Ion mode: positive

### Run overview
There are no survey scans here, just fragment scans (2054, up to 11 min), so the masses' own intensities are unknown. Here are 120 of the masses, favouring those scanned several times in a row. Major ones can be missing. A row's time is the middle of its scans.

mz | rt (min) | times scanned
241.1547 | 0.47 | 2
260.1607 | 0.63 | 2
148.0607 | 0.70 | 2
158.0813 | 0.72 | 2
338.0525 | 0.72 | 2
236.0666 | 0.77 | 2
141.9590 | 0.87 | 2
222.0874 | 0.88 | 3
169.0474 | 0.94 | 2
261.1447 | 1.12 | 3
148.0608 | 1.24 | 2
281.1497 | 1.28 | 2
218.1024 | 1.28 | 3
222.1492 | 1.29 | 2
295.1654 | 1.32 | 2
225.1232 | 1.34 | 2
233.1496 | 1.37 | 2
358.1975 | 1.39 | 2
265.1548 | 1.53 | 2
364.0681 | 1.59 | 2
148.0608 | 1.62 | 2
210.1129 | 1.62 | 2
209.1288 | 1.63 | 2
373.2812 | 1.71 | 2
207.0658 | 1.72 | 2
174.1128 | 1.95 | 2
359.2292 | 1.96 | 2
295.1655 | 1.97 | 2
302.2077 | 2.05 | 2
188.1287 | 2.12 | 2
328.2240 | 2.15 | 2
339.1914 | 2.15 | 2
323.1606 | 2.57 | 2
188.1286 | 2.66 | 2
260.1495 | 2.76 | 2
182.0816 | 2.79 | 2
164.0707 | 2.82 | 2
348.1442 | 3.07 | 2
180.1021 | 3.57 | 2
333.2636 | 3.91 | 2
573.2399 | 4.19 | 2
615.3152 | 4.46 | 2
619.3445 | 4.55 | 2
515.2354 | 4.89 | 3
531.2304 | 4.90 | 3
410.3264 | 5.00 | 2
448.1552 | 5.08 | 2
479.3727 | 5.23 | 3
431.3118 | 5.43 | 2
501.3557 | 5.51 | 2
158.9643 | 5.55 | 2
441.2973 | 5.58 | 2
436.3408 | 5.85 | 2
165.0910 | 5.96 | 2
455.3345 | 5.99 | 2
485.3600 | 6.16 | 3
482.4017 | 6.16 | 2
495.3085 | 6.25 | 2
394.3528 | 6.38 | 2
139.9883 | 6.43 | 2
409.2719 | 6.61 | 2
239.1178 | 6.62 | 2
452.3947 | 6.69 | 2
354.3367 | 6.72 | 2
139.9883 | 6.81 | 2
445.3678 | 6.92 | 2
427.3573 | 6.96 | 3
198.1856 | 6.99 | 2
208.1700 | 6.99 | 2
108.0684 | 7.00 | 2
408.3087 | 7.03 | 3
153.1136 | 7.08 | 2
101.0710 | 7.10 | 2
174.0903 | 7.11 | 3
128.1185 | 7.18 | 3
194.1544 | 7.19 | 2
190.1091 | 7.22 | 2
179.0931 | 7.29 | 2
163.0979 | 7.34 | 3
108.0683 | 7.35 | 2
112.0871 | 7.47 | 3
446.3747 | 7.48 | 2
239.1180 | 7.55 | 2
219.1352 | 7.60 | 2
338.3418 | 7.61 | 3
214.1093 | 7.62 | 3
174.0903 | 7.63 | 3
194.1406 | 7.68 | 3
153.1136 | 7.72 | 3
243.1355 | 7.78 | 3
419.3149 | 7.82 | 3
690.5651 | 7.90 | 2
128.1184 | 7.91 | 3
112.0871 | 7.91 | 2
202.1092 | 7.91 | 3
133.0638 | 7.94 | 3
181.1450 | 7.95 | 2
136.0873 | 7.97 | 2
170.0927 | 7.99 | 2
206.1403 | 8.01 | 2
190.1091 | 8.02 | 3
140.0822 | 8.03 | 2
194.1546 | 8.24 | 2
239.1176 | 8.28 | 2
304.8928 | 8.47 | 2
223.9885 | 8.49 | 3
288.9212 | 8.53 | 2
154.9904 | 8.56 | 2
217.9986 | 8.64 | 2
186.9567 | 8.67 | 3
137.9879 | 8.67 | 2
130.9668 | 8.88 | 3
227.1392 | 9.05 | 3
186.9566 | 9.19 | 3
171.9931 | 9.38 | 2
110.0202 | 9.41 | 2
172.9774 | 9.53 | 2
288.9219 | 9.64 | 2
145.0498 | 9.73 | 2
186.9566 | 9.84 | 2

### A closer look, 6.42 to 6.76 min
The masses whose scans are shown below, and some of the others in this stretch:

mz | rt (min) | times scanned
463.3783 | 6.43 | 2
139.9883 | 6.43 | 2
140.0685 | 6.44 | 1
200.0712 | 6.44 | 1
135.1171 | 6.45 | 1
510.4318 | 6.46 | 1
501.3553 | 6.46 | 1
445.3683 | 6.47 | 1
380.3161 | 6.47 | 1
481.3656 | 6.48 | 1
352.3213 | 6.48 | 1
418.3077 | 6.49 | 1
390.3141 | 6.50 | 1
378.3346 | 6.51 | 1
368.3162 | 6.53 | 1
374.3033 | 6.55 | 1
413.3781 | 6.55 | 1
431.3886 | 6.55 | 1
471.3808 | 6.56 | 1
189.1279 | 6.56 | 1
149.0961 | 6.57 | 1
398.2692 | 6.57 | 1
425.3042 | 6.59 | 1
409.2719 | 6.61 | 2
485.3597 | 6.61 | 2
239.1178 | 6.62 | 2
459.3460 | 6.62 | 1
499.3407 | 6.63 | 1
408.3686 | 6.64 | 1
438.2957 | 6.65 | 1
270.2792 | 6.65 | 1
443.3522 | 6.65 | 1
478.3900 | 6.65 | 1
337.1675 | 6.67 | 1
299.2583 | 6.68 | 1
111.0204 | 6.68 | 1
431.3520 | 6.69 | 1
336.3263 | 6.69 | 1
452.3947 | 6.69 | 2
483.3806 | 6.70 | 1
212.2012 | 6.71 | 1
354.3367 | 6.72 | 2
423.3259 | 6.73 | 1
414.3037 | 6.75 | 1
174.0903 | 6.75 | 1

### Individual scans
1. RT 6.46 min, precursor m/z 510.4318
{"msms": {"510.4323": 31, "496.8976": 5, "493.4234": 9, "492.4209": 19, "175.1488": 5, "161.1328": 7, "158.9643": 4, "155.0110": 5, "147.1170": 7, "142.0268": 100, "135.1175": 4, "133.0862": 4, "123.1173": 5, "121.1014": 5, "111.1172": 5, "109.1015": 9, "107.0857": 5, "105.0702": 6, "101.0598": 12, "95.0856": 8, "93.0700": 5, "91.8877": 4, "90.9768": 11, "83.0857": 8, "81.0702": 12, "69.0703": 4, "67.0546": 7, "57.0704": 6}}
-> Mass differences fit H2O to 492.4209. Small ions: 161.1328 C12H17+, 147.1170 C11H15+, 109.1015 C8H13+, 107.0857 C8H11+, 105.0702 C8H9+, 101.0598 C5H9O2+, 95.0856 C7H11+, 93.0700 C7H9+, 83.0857 C6H11+, 81.0702 C6H9+, 67.0546 C5H7+, 57.0704 C4H9+.

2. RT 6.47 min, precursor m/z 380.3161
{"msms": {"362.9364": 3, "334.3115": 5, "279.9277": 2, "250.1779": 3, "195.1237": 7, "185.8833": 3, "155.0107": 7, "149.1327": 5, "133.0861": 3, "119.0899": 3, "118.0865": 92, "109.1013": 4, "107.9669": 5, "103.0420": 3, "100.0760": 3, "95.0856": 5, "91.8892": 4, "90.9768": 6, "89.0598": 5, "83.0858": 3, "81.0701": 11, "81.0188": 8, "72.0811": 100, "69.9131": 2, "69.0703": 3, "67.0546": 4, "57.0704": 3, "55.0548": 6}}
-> Ion C23H42NO3+, likely [M+H]+ of C23H41NO3; structure open. (p = 0.94). Class: Carboxylic acids and derivatives.
Peak assignments: 334.3115 C22H40NO+ loss of CH2O2; 149.1327 C11H17+; 118.0865 C5H12NO2+; 109.1013 C8H13+; 95.0856 C7H11+; 81.0701 C6H9+; 72.0811 C4H10N+; 55.0548 C4H7+

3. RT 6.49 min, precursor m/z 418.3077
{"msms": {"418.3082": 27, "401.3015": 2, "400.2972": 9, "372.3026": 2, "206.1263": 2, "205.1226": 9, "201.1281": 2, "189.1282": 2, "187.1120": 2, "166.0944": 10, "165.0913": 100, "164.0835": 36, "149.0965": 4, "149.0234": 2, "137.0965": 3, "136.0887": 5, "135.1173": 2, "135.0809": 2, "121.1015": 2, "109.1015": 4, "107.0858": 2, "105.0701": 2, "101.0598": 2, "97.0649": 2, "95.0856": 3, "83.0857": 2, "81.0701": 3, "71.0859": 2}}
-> Candidate ion formulas, none certain: C24H40N3O3+, score 0.76. Top candidate: [M+H]+ of C24H39N3O3. If C24H40N3O3+: assigned product ions: 400.2972 C24H38N3O2+, 205.1226 C13H17O2+, 165.0913 C10H13O2+, 149.0965 C10H13O+.

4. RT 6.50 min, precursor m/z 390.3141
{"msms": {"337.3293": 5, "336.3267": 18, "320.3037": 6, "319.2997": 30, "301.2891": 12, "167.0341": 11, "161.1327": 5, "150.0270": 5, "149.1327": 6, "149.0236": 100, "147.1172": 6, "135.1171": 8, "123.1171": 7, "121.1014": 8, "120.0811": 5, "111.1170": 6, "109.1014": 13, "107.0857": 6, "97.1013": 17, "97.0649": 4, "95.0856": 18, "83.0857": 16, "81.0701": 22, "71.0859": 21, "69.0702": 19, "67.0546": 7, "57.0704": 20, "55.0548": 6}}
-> Small ions: 149.1327 C11H17+, 147.1172 C11H15+, 135.1171 C10H15+, 123.1171 C9H15+, 121.1014 C9H13+, 120.0811 C8H10N+, 111.1170 C8H15+, 109.1014 C8H13+, 107.0857 C8H11+, 97.1013 C7H13+, 95.0856 C7H11+, 83.0857 C6H11+, 81.0701 C6H9+, 71.0859 C5H11+, 69.0702 C5H9+, 67.0546 C5H7+, 57.0704 C4H9+, 55.0548 C4H7+.

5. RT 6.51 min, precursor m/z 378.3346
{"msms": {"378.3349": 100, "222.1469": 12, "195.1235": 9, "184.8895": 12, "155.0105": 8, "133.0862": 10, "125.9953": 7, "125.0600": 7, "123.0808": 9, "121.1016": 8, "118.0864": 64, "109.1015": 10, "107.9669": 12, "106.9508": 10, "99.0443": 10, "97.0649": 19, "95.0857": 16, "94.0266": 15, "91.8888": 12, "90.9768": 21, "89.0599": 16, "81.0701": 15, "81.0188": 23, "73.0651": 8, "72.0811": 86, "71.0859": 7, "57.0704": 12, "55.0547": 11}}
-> Ion C22H45NNaO2+, likely [M+Na]+ of C22H45NO2; structure open. (p = 0.84). Class: Fatty Acyls. Another ion of the same compound would help confirm this.
Peak assignments: 378.3349 precursor; 222.1469 C11H21NNaO2+ loss of C11H24; 123.0808 C8H11O+; 121.1016 C9H13+; 118.0864 C5H12NO2+; 109.1015 C8H13+; 99.0443 C5H7O2+; 97.0649 C6H9O+; 95.0857 C7H11+; 94.0266 C3H5NNaO+; 81.0701 C6H9+; 73.0651 C4H9O+; 72.0811 C4H10N+; 71.0859 C5H11+; 57.0704 C4H9+; 55.0547 C4H7+

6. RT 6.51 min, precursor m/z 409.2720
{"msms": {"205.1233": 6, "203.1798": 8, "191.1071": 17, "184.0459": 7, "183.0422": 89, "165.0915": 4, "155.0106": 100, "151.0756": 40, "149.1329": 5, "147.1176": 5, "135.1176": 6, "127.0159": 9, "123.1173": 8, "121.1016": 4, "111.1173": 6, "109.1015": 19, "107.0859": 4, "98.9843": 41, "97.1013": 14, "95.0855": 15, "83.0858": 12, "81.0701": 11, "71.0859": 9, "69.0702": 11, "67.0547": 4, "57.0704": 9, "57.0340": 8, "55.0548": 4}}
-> Tentative composition C20H42O6P+. (p = 0.82).
Peak assignments: 205.1233 C13H17O2+; 203.1798 C15H23+; 191.1071 C12H15O2+; 183.0422 C5H12O5P+; 155.0106 C3H8O5P+; 151.0756 C9H11O2+; 149.1329 C11H17+; 147.1176 C11H15+; 135.1176 C10H15+; 127.0159 C2H8O4P+; 123.1173 C9H15+; 121.1016 C9H13+; 111.1173 C8H15+; 109.1015 C8H13+; 107.0859 C8H11+; 98.9843 H4O4P+; 97.1013 C7H13+; 95.0855 C7H11+; 83.0858 C6H11+; 81.0701 C6H9+; 71.0859 C5H11+; 69.0702 C5H9+; 57.0704 C4H9+; 57.0340 C3H5O+; 55.0548 C4H7+

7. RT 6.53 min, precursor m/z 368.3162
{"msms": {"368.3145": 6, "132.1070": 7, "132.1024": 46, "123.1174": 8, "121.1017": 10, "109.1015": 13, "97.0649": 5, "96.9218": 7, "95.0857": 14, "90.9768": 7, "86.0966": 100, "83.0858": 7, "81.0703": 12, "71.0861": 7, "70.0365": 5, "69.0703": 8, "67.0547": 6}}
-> [M+H]+ of FA 16:1 amide of leucine, C22H41NO3. (p = 0.90).
Peak assignments: 368.3145 precursor; 132.1024 C6H14NO2+; 123.1174 C9H15+; 121.1017 C9H13+; 109.1015 C8H13+; 97.0649 C6H9O+; 95.0857 C7H11+; 86.0966 C5H12N+; 83.0858 C6H11+; 81.0703 C6H9+; 71.0861 C5H11+; 69.0703 C5H9+; 67.0547 C5H7+

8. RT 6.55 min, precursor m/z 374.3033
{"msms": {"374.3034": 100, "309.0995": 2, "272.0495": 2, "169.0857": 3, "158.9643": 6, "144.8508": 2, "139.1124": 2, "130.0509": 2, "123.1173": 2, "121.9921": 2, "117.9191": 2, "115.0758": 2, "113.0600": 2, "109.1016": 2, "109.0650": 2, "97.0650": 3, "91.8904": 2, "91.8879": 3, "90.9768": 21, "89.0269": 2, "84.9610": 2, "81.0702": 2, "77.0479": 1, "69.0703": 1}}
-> The ion is C22H41NNaO2+. Another ion of the same compound would help confirm this.

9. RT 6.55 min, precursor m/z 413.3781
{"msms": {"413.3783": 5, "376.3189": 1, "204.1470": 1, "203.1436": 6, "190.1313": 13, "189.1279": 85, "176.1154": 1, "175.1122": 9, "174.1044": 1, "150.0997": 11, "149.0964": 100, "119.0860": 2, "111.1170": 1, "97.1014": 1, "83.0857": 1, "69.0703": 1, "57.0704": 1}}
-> The ion is C29H49O+. (p = 1.00). Class: Prenol lipids.
Peak assignments: 413.3783 precursor; 203.1436 C14H19O+; 189.1279 C13H17O+; 175.1122 C12H15O+; 149.0964 C10H13O+

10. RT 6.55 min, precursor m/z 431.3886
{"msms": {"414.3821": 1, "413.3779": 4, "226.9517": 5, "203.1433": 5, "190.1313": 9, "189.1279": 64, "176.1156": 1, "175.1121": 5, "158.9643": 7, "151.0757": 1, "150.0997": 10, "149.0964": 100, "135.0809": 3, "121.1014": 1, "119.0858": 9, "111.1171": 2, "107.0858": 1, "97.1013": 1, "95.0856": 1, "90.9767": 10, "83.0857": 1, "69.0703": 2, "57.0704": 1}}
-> Ion C29H51O2+, likely [M+H]+ of C29H50O2; structure open. (p = 0.80).
Ranked candidates for C29H50O2 [M+H]+: alpha-Tocopherol, Cc1c(C)c2c(c(C)c1O)CCC(C)(CCCC(C)CCCC(C)CCCC(C)C)O2, p=11%; Cc1c(C)c2c(c(C)c1O)CC(C)(CCCC(C)CCCC(C)CCCC(C)C)OC2, p=5%; COc1cc2c(c(C)c1C)OC(C)(CCCC(C)CCCC(C)CCCC(C)C)CC2, p=4%; other, p=80%
Peak assignments: 203.1433 C14H19O+; 189.1279 C13H17O+; 175.1121 C12H15O+; 149.0964 C10H13O+; 119.0858 C9H11+

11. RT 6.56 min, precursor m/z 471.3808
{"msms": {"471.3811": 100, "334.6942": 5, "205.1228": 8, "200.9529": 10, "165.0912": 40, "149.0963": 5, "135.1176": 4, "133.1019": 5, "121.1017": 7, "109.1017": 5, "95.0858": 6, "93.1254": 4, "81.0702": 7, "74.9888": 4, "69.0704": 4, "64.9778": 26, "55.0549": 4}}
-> Small ions: 149.0963 C10H13O+, 135.1176 C10H15+, 133.1019 C10H13+, 121.1017 C9H13+, 109.1017 C8H13+, 95.0858 C7H11+, 81.0702 C6H9+, 69.0704 C5H9+, 55.0549 C4H7+.

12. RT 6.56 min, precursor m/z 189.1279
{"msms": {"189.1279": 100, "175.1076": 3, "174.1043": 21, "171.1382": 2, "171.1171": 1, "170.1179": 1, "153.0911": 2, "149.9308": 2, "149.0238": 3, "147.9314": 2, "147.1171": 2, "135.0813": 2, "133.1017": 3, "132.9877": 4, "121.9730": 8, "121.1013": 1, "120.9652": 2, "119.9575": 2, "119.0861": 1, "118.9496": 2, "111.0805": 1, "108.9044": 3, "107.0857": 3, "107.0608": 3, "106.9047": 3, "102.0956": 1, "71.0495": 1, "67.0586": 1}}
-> Tentative composition C13H17O+. Possibly formed in the source.

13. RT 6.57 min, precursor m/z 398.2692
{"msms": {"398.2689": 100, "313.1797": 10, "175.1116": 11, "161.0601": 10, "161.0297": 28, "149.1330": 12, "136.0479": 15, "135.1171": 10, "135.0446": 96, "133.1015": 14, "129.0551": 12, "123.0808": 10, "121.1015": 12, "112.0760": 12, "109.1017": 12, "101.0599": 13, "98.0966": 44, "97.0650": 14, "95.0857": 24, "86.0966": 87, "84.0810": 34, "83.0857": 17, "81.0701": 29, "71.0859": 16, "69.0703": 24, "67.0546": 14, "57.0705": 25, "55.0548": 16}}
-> Ion C25H36NO3+, likely [M+H]+ of C25H35NO3; structure open. (p = 0.93). Class: Benzodioxoles.
Ranked candidates for C25H35NO3 [M+H]+: O=C(C=CCCCCCCCCC=Cc1ccc2c(c1)OCO2)N1CCCCC1, p=48%; other, p=52%
Peak assignments: 398.2689 precursor; 313.1797 C20H25O3+ loss of C5H11N; 175.1116 C12H15O+; 161.0601 C10H9O2+; 149.1330 C11H17+; 135.1171 C10H15+; 135.0446 C8H7O2+; 133.1015 C10H13+; 129.0551 C6H9O3+; 123.0808 C8H11O+; 121.1015 C9H13+; 112.0760 C6H10NO+; 109.1017 C8H13+; 101.0599 C5H9O2+; 98.0966 C6H12N+; 97.0650 C6H9O+; 95.0857 C7H11+; 86.0966 C5H12N+; 84.0810 C5H10N+; 83.0857 C6H11+; 81.0701 C6H9+; 71.0859 C5H11+; 69.0703 C5H9+; 67.0546 C5H7+; 57.0705 C4H9+; 55.0548 C4H7+

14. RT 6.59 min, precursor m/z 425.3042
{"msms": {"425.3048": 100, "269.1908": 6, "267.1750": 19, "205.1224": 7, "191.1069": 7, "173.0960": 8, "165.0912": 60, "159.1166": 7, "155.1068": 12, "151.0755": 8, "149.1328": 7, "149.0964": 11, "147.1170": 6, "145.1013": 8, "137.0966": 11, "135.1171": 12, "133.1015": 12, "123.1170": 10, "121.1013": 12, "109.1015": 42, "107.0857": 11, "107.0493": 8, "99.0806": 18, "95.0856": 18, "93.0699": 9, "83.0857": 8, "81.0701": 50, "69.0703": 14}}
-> The ion is C28H41O3+. (p = 1.00). Class: Steroids and steroid derivatives.
Ranked candidates for C28H40O3 [M+H]+: CC1=C(C)C(=O)OC(C(C)C2CCC3C4CCC5CC=CC(=O)C5(C)C4CCC23C)C1, p=9%; CC1CC(C(C)C2CCC3C4CCC5=CC(=O)C=CC5(C)C4CCC23C)OC(=O)C1C, p=8%; CC(C=CC(C)C1CCC2C3CCC4=CC(=O)C=CC4(C)C3CCC12C)C(C)C(=O)O, p=5%; other, p=78%
Peak assignments: 425.3048 precursor; 269.1908 C19H25O+ loss of C9H16O2; 267.1750 C19H23O+ loss of C9H18O2; 205.1224 C13H17O2+; 191.1069 C12H15O2+; 173.0960 C12H13O+; 165.0912 C10H13O2+; 159.1166 C12H15+; 155.1068 C9H15O2+; 151.0755 C9H11O2+; 149.1328 C11H17+; 149.0964 C10H13O+; 147.1170 C11H15+; 145.1013 C11H13+; 137.0966 C9H13O+; 135.1171 C10H15+; 133.1015 C10H13+; 123.1170 C9H15+; 121.1013 C9H13+; 109.1015 C8H13+; 107.0857 C8H11+; 107.0493 C7H7O+; 99.0806 C6H11O+; 95.0856 C7H11+; 93.0699 C7H9+; 83.0857 C6H11+; 81.0701 C6H9+; 69.0703 C5H9+

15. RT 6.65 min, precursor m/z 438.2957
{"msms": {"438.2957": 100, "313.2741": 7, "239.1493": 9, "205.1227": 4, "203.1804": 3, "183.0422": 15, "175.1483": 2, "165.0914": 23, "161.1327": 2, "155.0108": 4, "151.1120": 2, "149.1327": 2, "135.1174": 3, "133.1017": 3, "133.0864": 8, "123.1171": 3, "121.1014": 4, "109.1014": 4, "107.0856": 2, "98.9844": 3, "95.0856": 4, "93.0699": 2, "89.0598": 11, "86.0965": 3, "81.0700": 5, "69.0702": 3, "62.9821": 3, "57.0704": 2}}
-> Small ions: 161.1327 C12H17+, 151.1120 C10H15O+, 149.1327 C11H17+, 135.1174 C10H15+, 133.1017 C10H13+, 133.0864 C6H13O3+, 123.1171 C9H15+, 121.1014 C9H13+, 109.1014 C8H13+, 107.0856 C8H11+, 95.0856 C7H11+, 93.0699 C7H9+, 89.0598 C4H9O2+, 86.0965 C5H12N+, 81.0700 C6H9+, 69.0702 C5H9+, 57.0704 C4H9+. Often a marker: 133.0864 (polyethylene glycol unit), 89.0598 (polyethylene glycol unit); isomers are possible.

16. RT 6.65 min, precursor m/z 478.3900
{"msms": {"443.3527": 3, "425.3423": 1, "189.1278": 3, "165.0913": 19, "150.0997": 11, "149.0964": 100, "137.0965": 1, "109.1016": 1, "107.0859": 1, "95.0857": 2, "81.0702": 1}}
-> Tentatively 13'-carboxy-alpha-tocopherol, Cc1c(C)c2c(c(C)c1O)CCC(C)(CCCC(C)CCCC(C)CCCC(C)C(=O)O)O2 or a related isomer (C29H48O4, [M+NH4]+). (p = 0.53). Class: Prenol lipids.
Peak assignments: 165.0913 C10H13O2+; 149.0964 C10H13O+

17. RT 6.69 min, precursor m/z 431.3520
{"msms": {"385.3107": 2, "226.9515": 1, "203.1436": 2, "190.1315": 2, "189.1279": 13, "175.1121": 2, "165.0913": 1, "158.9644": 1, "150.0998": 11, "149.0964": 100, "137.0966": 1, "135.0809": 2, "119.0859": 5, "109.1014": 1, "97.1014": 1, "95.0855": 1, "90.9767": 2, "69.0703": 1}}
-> The ion is C28H47O3+. (p = 0.93).
Peak assignments: 189.1279 C13H17O+; 149.0964 C10H13O+; 119.0859 C9H11+

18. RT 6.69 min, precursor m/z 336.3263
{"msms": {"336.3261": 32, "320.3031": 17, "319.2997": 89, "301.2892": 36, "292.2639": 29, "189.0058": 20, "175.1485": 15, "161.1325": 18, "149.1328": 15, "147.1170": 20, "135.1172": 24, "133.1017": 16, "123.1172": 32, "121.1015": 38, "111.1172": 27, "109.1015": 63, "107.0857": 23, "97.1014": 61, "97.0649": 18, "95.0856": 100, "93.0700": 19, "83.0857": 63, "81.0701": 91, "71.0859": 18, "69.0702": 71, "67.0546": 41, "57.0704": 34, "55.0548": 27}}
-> The ion is C22H42NO+. (p = 0.99).
Peak assignments: 336.3261 precursor; 319.2997 C22H39O+ loss of NH3; 301.2892 C22H37+ loss of H2O + NH3; 292.2639 C19H34NO+ loss of C3H8; 175.1485 C13H19+; 161.1325 C12H17+; 149.1328 C11H17+ loss of C11H25NO; 147.1170 C11H15+; 135.1172 C10H15+; 133.1017 C10H13+; 123.1172 C9H15+; 121.1015 C9H13+; 111.1172 C8H15+; 109.1015 C8H13+; 107.0857 C8H11+; 97.1014 C7H13+; 97.0649 C6H9O+; 95.0856 C7H11+; 93.0700 C7H9+; 83.0857 C6H11+; 81.0701 C6H9+; 71.0859 C5H11+; 69.0702 C5H9+; 67.0546 C5H7+; 57.0704 C4H9+; 55.0548 C4H7+

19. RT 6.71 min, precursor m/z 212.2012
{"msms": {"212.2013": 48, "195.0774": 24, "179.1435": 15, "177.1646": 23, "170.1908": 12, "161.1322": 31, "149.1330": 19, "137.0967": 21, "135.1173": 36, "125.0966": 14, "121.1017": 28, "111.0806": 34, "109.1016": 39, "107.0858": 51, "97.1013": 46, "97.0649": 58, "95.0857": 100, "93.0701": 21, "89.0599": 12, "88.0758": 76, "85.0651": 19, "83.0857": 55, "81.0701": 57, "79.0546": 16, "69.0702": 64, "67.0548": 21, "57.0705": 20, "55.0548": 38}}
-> The ion is C13H26NO+. (p = 0.99).
Peak assignments: 212.2013 precursor; 177.1646 C13H21+ loss of H2O + NH3; 170.1908 C11H24N+ loss of C2H2O; 149.1330 C11H17+; 135.1173 C10H15+; 125.0966 C8H13O+ loss of C5H13N; 111.0806 C7H11O+ loss of C6H15N; 109.1016 C8H13+ loss of C5H13NO; 107.0858 C8H11+; 97.1013 C7H13+ loss of C6H13NO; 97.0649 C6H9O+ loss of C7H17N; 95.0857 C7H11+ loss of C6H15NO; 93.0701 C7H9+; 88.0758 C4H10NO+ loss of C9H16; 85.0651 C5H9O+ loss of C8H17N; 83.0857 C6H11+ loss of C7H15NO; 81.0701 C6H9+ loss of C7H17NO; 79.0546 C6H7+; 69.0702 C5H9+ loss of C8H17NO; 67.0548 C5H7+ loss of C8H19NO; 57.0705 C4H9+ loss of C9H17NO; 55.0548 C4H7+ loss of C9H19NO

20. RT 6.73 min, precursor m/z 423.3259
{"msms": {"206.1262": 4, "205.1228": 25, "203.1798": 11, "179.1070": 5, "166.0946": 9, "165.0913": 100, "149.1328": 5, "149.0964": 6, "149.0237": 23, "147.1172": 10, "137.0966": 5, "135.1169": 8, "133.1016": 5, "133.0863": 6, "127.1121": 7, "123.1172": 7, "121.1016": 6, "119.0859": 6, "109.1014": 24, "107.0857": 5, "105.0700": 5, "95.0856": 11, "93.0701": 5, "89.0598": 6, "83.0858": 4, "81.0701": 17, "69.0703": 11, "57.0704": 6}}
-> The ion is C29H43O2+. (p = 1.00). Class: Prenol lipids.
Peak assignments: 205.1228 C13H17O2+; 203.1798 C15H23+; 179.1070 C11H15O2+; 165.0913 C10H13O2+; 149.1328 C11H17+; 149.0964 C10H13O+; 147.1172 C11H15+; 137.0966 C9H13O+; 135.1169 C10H15+; 133.1016 C10H13+; 127.1121 C8H15O+; 123.1172 C9H15+; 121.1016 C9H13+; 119.0859 C9H11+; 109.1014 C8H13+; 107.0857 C8H11+; 105.0700 C8H9+; 95.0856 C7H11+; 93.0701 C7H9+; 83.0858 C6H11+; 81.0701 C6H9+; 69.0703 C5H9+; 57.0704 C4H9+

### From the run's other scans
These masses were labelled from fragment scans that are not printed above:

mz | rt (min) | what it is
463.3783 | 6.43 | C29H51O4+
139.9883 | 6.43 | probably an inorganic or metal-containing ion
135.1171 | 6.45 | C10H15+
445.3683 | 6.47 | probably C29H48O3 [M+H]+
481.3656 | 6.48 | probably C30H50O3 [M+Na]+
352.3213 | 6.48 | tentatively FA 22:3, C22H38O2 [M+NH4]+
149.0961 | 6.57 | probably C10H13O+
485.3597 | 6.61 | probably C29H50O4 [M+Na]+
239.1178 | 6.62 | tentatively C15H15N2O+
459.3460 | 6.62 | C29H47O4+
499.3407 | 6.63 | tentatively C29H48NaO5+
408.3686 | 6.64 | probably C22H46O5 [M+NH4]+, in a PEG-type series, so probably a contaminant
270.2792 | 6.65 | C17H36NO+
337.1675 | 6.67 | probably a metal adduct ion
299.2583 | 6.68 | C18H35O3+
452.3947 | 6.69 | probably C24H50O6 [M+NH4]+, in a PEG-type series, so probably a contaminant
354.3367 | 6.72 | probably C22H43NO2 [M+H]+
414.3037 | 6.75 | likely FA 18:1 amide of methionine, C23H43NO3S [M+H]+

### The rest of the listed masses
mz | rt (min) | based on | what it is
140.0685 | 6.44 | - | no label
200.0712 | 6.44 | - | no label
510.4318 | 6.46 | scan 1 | no label
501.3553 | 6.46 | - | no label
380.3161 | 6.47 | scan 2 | probably C23H41NO3 [M+H]+
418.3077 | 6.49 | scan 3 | no label
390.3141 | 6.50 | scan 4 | no label
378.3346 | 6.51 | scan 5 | probably C22H45NO2 [M+Na]+
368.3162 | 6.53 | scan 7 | FA 16:1 amide of leucine, C22H41NO3 [M+H]+
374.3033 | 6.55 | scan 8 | probably C22H41NNaO2+
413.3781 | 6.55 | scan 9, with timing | probably [M+H-H2O]+ of the molecule that gives 431.3886 (C29H50O2)
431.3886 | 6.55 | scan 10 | probably C29H50O2 [M+H]+
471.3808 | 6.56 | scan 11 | no label
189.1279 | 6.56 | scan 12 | tentatively C13H17O+
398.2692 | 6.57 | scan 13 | probably C25H35NO3 [M+H]+
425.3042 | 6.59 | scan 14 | C28H41O3+
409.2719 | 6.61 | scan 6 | tentatively C20H42O6P+
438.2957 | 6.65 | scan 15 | no label
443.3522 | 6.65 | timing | probably [M+H-H2O]+ of the molecule that gives 478.3900 (tentatively 13'-carboxy-alpha-tocopherol or an isomer)
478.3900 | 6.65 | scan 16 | tentatively 13'-carboxy-alpha-tocopherol or an isomer, C29H48O4 [M+NH4]+
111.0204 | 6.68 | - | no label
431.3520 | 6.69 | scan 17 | C28H47O3+
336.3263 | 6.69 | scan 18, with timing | probably [M+H-H2O]+ of the molecule that gives 354.3367 (C22H43NO2)
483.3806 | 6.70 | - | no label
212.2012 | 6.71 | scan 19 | C13H26NO+
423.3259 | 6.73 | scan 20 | C29H43O2+
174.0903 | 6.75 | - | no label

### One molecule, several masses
- At 6.55 min, 2 masses probably come from one molecule, C29H50O2: 431.3886 [M+H]+ and 413.3781 [M+H-H2O]+.
- At 6.65 min, 2 masses probably come from one molecule, tentatively 13'-carboxy-alpha-tocopherol or an isomer (C29H48O4): 478.3900 [M+NH4]+ and 443.3522 [M+H-H2O]+.
- At 6.72 min, 2 masses probably come from one molecule, C22H43NO2: 354.3367 [M+H]+ and 336.3263 [M+H-H2O]+.